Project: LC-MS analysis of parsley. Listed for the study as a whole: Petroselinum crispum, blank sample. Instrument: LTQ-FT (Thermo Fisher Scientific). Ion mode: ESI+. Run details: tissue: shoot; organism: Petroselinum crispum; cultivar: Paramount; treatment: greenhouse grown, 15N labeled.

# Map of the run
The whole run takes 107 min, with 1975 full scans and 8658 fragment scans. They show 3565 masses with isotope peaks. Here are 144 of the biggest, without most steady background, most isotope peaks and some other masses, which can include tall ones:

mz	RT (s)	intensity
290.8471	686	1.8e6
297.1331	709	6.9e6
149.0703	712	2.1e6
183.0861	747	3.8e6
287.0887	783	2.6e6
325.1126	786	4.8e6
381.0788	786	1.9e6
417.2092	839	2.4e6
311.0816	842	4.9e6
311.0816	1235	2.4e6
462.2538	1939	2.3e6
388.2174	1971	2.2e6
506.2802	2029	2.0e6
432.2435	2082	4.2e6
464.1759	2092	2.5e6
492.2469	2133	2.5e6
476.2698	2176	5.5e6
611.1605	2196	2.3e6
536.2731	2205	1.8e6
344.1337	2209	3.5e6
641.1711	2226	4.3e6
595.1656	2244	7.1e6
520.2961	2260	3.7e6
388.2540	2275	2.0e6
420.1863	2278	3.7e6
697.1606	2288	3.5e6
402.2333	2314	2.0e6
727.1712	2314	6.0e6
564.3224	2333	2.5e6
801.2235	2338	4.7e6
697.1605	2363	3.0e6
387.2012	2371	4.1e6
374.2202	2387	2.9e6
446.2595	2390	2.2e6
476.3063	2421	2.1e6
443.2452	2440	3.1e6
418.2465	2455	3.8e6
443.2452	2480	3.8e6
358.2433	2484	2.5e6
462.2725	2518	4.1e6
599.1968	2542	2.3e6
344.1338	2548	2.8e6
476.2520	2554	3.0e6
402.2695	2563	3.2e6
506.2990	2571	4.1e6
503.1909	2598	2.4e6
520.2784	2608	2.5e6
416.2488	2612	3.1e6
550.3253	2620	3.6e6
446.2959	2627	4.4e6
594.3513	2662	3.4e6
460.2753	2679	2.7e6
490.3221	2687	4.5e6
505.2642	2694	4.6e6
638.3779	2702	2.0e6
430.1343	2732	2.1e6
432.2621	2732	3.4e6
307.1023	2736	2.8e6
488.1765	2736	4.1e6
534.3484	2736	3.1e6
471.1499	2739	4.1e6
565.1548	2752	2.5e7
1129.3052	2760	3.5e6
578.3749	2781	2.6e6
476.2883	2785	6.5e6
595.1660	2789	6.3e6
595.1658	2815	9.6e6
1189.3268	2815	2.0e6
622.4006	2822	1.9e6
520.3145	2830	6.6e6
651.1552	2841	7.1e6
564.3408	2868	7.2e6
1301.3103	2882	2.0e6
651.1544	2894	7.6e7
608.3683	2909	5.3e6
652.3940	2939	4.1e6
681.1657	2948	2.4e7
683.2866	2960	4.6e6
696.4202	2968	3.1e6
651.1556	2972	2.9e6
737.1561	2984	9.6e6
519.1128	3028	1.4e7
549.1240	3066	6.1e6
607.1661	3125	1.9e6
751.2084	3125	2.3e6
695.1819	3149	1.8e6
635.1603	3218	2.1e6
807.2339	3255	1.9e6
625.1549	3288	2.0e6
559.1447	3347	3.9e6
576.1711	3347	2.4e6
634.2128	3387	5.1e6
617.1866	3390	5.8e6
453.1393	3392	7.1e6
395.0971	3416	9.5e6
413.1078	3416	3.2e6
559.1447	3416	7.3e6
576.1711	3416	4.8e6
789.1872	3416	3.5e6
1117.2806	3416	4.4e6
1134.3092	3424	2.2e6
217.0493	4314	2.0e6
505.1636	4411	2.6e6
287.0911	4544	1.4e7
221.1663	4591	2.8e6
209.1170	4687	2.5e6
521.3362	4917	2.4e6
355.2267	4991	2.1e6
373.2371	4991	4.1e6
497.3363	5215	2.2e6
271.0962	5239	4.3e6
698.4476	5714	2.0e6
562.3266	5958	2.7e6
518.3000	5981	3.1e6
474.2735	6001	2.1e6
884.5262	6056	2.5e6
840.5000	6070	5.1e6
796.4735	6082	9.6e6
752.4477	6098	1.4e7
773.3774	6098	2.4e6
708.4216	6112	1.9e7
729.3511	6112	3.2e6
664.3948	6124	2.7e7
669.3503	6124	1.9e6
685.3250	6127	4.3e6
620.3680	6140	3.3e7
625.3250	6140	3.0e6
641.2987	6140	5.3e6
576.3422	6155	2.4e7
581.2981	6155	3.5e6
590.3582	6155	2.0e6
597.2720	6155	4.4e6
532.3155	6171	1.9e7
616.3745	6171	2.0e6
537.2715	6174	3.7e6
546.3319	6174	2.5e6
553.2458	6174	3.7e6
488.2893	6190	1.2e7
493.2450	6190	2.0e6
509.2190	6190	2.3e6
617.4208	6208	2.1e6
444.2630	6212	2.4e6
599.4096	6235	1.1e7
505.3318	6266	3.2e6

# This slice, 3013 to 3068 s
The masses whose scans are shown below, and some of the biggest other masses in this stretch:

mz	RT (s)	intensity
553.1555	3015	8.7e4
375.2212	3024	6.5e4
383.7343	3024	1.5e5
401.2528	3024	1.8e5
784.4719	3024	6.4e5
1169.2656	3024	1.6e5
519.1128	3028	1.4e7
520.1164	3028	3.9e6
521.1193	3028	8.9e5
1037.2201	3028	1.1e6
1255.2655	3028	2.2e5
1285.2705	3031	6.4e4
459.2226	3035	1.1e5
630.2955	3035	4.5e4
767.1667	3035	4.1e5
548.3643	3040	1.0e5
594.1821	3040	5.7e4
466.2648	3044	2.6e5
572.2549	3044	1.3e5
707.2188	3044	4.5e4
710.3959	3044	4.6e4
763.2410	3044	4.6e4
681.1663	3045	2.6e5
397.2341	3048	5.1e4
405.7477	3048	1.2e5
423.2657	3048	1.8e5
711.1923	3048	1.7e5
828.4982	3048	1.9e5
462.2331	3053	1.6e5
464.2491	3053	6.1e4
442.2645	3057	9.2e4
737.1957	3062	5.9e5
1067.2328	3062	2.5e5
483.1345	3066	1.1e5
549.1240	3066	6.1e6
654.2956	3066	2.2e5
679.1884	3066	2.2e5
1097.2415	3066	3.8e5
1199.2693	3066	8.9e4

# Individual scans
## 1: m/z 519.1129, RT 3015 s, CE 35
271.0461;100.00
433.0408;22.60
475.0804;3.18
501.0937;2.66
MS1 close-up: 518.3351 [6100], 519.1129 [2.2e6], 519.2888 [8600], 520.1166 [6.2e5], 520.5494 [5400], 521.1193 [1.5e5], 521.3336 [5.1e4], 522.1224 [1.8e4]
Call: [M+H]+ of C24H22O13; a weak lead is Malonylgenistin, O=C(O)CC(=O)OCC1OC(Oc2cc(O)c3c(=O)c(-c4ccc(O)cc4)coc3c2)C(O)C(O)C1O or something close to it. A better scan would help confirm this.
Candidates, with the chance of each: Malonylgenistin, O=C(O)CC(=O)OCC1OC(Oc2cc(O)c3c(=O)c(-c4ccc(O)cc4)coc3c2)C(O)C(O)C1O as [M+H]+, p=0.09; Pelargonidin 3-O-(6-O-malonyl-glucoside), O=C(O)CC(=O)OCC1OC(Oc2cc3c(O)cc(O)cc3[o+]c2-c2ccc(O)cc2)C(O)C(O)C1O as [M]+, p=0.04; other, p=0.87
Peak formulas, by exact mass: m/z 271.0461 C11H11O8+; m/z 433.0408 C19H13O12+

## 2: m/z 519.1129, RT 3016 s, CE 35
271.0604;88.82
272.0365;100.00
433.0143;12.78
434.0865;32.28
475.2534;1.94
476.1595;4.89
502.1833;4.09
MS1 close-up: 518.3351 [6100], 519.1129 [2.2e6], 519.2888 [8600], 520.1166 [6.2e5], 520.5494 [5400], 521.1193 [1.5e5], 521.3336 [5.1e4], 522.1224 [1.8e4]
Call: [M+H]+ of C24H22O13; a weak lead is Malonylgenistin, O=C(O)CC(=O)OCC1OC(Oc2cc(O)c3c(=O)c(-c4ccc(O)cc4)coc3c2)C(O)C(O)C1O or something close to it. A better scan would help confirm this.
Candidates, with the chance of each: Malonylgenistin, O=C(O)CC(=O)OCC1OC(Oc2cc(O)c3c(=O)c(-c4ccc(O)cc4)coc3c2)C(O)C(O)C1O as [M+H]+, p=0.09; Pelargonidin 3-O-(6-O-malonyl-glucoside), O=C(O)CC(=O)OCC1OC(Oc2cc3c(O)cc(O)cc3[o+]c2-c2ccc(O)cc2)C(O)C(O)C1O as [M]+, p=0.04; other, p=0.87
Peak formulas, by exact mass: m/z 271.0604 C15H11O5+

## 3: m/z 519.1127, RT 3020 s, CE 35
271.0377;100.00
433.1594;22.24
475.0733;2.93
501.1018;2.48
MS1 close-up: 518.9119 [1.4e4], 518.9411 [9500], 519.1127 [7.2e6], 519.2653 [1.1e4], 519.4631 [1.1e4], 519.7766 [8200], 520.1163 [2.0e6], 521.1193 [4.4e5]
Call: The ion is C24H23O13+. A better scan would help confirm this.

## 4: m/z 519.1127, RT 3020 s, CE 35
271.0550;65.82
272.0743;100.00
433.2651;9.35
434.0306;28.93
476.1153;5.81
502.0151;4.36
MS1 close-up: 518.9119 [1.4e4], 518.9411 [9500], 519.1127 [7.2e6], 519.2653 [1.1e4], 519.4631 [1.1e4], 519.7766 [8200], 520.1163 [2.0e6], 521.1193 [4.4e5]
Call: Ion formula probably C24H23O13+.

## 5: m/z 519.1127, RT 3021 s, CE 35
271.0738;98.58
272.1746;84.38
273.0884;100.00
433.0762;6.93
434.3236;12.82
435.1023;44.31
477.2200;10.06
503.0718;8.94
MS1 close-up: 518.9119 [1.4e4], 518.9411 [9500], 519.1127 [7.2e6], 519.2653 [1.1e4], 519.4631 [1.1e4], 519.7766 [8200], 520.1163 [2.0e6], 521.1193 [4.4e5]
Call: The ion is C24H23O13+. A better scan would help confirm this.

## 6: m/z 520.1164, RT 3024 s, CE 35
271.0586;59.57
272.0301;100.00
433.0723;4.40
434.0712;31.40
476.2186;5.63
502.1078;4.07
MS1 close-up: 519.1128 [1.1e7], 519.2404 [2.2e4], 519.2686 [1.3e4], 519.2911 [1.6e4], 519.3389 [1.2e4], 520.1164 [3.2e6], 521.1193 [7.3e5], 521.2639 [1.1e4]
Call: The ion is C24H23O13+. What was isolated is the M+1 isotope of that ion.

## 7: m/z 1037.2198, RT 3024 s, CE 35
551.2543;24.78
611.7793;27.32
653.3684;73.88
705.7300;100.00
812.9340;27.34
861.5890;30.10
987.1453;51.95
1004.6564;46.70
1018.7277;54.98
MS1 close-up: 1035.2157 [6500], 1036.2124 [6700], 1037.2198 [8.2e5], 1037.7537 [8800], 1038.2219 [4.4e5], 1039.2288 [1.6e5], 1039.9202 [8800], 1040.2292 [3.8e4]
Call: The ion is C48H45O26+. This ion alone may not settle the call. Much of the strong signal is not assigned to this ion.

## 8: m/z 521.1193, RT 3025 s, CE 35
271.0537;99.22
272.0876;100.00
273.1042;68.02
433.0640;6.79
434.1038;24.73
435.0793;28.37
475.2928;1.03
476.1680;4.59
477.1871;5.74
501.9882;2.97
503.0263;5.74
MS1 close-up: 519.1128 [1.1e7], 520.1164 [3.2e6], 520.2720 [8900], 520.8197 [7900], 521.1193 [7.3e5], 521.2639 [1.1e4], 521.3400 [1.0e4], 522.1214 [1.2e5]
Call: Ion formula probably C24H23O13+. What was isolated is the M+2 isotope of that ion.

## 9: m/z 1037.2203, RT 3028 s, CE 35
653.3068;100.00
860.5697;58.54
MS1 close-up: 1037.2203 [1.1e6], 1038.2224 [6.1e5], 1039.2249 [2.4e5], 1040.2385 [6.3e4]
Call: [2M+H]+ of C24H22O13; a weak lead is Malonylgenistin, O=C(O)CC(=O)OCC1OC(Oc2cc(O)c3c(=O)c(-c4ccc(O)cc4)coc3c2)C(O)C(O)C1O or something close to it. This ion alone may not settle the call.

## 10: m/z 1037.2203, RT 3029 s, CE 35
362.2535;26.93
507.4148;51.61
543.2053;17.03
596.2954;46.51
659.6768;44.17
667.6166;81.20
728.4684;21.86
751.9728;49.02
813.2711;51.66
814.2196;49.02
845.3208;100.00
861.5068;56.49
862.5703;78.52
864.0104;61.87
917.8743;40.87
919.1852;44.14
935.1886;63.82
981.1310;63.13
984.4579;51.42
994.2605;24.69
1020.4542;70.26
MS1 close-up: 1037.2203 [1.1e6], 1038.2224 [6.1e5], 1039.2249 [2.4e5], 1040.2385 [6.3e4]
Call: The ion is C48H45O26+. This ion alone may not settle the call. Much of the strong signal is not assigned to this ion.

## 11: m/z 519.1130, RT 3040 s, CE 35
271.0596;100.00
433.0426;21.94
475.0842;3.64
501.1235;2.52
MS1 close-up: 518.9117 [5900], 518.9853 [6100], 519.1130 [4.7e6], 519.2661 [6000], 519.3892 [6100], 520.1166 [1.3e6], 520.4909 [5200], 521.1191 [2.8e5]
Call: Ion formula probably C24H23O13+.
Candidates, with the chance of each: Pelargonidin 3-O-(6-O-malonyl-glucoside), O=C(O)CC(=O)OCC1OC(Oc2cc3c(O)cc(O)cc3[o+]c2-c2ccc(O)cc2)C(O)C(O)C1O as [M]+, p=0.18; Malonylgenistin, O=C(O)CC(=O)OCC1OC(Oc2cc(O)c3c(=O)c(-c4ccc(O)cc4)coc3c2)C(O)C(O)C1O as [M+H]+, p=0.11; O=C(O)CC(=O)OCC1OC(Oc2cc(O)c3c(=O)cc(-c4ccc(O)cc4)oc3c2)C(O)C(O)C1O as [M+H]+, p=0.03; other, p=0.68
Peak formulas, by exact mass: m/z 271.0596 C15H11O5+

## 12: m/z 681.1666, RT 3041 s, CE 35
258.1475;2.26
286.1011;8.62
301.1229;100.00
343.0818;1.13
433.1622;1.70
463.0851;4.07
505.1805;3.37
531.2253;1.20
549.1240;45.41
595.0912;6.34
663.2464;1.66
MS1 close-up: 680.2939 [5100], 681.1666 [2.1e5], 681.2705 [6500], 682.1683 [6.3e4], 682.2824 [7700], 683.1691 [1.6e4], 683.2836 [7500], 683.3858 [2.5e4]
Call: Ion formula probably C30H33O18+.
Peak formulas, by exact mass: m/z 301.1229 C21H17O2+; m/z 463.0851 C21H19O12+; m/z 549.1240 C25H25O14+; m/z 595.0912 C25H23O17+

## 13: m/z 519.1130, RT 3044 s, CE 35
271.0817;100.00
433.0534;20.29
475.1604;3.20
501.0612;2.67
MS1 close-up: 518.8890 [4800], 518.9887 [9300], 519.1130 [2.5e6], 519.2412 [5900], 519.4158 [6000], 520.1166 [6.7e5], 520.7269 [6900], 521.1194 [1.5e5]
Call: Ion formula probably C24H23O13+. A better scan would help confirm this.
Candidates, with the chance of each: Pelargonidin 3-O-(6-O-malonyl-glucoside), O=C(O)CC(=O)OCC1OC(Oc2cc3c(O)cc(O)cc3[o+]c2-c2ccc(O)cc2)C(O)C(O)C1O as [M]+, p=0.14; Malonylgenistin, O=C(O)CC(=O)OCC1OC(Oc2cc(O)c3c(=O)c(-c4ccc(O)cc4)coc3c2)C(O)C(O)C1O as [M+H]+, p=0.09; O=C(O)CC(=O)OCC1OC(Oc2cc(O)c3c(=O)cc(-c4ccc(O)cc4)oc3c2)C(O)C(O)C1O as [M+H]+, p=0.03; other, p=0.74
Peak formulas, by exact mass: m/z 271.0817 C12H15O7+

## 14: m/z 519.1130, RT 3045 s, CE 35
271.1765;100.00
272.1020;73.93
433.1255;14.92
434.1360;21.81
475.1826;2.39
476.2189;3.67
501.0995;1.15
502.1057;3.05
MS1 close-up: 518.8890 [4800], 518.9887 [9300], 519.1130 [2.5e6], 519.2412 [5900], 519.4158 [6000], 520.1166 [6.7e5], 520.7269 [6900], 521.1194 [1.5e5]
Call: Ion formula probably C24H23O13+. A better scan would help confirm this. Much of the strong signal is not assigned to this ion.

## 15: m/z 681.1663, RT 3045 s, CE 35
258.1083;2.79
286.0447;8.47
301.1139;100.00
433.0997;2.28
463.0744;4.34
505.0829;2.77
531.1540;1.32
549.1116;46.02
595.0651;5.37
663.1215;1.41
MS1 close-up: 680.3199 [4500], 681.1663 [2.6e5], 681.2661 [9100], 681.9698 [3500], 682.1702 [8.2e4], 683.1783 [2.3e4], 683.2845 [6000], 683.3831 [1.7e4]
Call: Ranked ion formulas (unconfirmed): C44H26FN2O3S+ 0.18. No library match.

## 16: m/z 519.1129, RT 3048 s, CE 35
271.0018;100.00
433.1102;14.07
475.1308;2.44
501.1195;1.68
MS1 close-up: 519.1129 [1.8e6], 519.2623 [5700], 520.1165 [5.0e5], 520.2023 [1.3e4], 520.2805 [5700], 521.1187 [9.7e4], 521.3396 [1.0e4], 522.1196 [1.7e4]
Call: Ion formula probably C24H23O13+. A better scan would help confirm this.
Candidates, with the chance of each: Pelargonidin 3-O-(6-O-malonyl-glucoside), O=C(O)CC(=O)OCC1OC(Oc2cc3c(O)cc(O)cc3[o+]c2-c2ccc(O)cc2)C(O)C(O)C1O as [M]+, p=0.14; Malonylgenistin, O=C(O)CC(=O)OCC1OC(Oc2cc(O)c3c(=O)c(-c4ccc(O)cc4)coc3c2)C(O)C(O)C1O as [M+H]+, p=0.09; O=C(O)CC(=O)OCC1OC(Oc2cc(O)c3c(=O)cc(-c4ccc(O)cc4)oc3c2)C(O)C(O)C1O as [M+H]+, p=0.03; other, p=0.74

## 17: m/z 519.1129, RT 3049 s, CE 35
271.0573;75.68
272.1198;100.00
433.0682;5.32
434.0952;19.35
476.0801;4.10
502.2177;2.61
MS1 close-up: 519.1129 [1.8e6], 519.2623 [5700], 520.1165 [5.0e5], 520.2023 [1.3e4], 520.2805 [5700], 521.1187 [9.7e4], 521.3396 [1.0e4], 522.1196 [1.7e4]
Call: Ion formula probably C24H23O13+. A better scan would help confirm this.
Candidates, with the chance of each: Pelargonidin 3-O-(6-O-malonyl-glucoside), O=C(O)CC(=O)OCC1OC(Oc2cc3c(O)cc(O)cc3[o+]c2-c2ccc(O)cc2)C(O)C(O)C1O as [M]+, p=0.14; Malonylgenistin, O=C(O)CC(=O)OCC1OC(Oc2cc(O)c3c(=O)c(-c4ccc(O)cc4)coc3c2)C(O)C(O)C1O as [M+H]+, p=0.09; O=C(O)CC(=O)OCC1OC(Oc2cc(O)c3c(=O)cc(-c4ccc(O)cc4)oc3c2)C(O)C(O)C1O as [M+H]+, p=0.03; other, p=0.74
Peak formulas, by exact mass: m/z 272.1198 C20H16O+•

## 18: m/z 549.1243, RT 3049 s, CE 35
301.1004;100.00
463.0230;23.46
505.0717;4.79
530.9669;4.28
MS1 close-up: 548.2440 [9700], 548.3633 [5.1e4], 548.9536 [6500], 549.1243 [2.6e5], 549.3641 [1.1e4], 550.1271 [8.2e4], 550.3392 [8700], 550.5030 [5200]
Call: Ion formula probably C25H25O14+. A better scan would help confirm this.
Candidates, with the chance of each: Peonidin 3-(6''-malonyl-glucoside), COc1cc(-c2[o+]c3cc(O)cc(O)c3cc2OC2OC(COC(=O)CC(=O)O)C(O)C(O)C2O)ccc1O as [M]+, p=0.08; COc1c(OC2OC(COC(=O)CC(=O)O)C(O)C(O)C2O)cc2oc(-c3ccc(O)cc3)cc(=O)c2c1O as [M+H]+, p=0.04; Luteolin 4'-methyl ether 7-(6''-malonylglucoside), COc1ccc(-c2cc(=O)c3c(O)cc(OC4OC(COC(=O)CC(=O)O)C(O)C(O)C4O)cc3o2)cc1O as [M+H]+, p=0.04; Chrysoeriol 7-O-(6''-malonyl-glucoside), COc1cc(-c2cc(=O)c3c(O)cc(OC4OC(COC(=O)CC(=O)O)C(O)C(O)C4O)cc3o2)ccc1O as [M+H]+, p=0.04; other, p=0.80
Peak formulas, by exact mass: m/z 301.1004 C24H13+

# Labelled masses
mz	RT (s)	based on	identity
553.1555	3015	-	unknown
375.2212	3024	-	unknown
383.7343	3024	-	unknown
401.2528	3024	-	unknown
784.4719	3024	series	probably an ethoxylated polymer, one of a series 44.026 Da apart in neutral mass
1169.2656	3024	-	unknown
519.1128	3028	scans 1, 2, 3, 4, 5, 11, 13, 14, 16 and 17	tentatively Malonylgenistin or an isomer, C24H22O13 [M+H]+
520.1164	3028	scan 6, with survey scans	probably an isotope peak of 519.1128
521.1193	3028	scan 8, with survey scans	probably an isotope peak of 519.1128
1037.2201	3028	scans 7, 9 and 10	tentatively Malonylgenistin or an isomer, C24H22O13 [2M+H]+
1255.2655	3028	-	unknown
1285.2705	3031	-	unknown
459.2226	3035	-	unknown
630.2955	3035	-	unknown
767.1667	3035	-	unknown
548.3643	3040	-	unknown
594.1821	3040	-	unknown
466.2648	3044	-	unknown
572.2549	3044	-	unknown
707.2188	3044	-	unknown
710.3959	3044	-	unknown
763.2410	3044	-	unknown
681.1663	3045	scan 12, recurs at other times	tentatively C30H33O18+ (perhaps background, or a peak's tail)
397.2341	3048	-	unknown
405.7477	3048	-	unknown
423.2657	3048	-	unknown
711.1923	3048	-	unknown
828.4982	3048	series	probably an ethoxylated polymer, one of a series 44.026 Da apart in neutral mass
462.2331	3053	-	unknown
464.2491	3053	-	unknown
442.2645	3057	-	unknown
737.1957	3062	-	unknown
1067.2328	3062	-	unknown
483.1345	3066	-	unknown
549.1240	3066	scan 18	tentatively C25H25O14+
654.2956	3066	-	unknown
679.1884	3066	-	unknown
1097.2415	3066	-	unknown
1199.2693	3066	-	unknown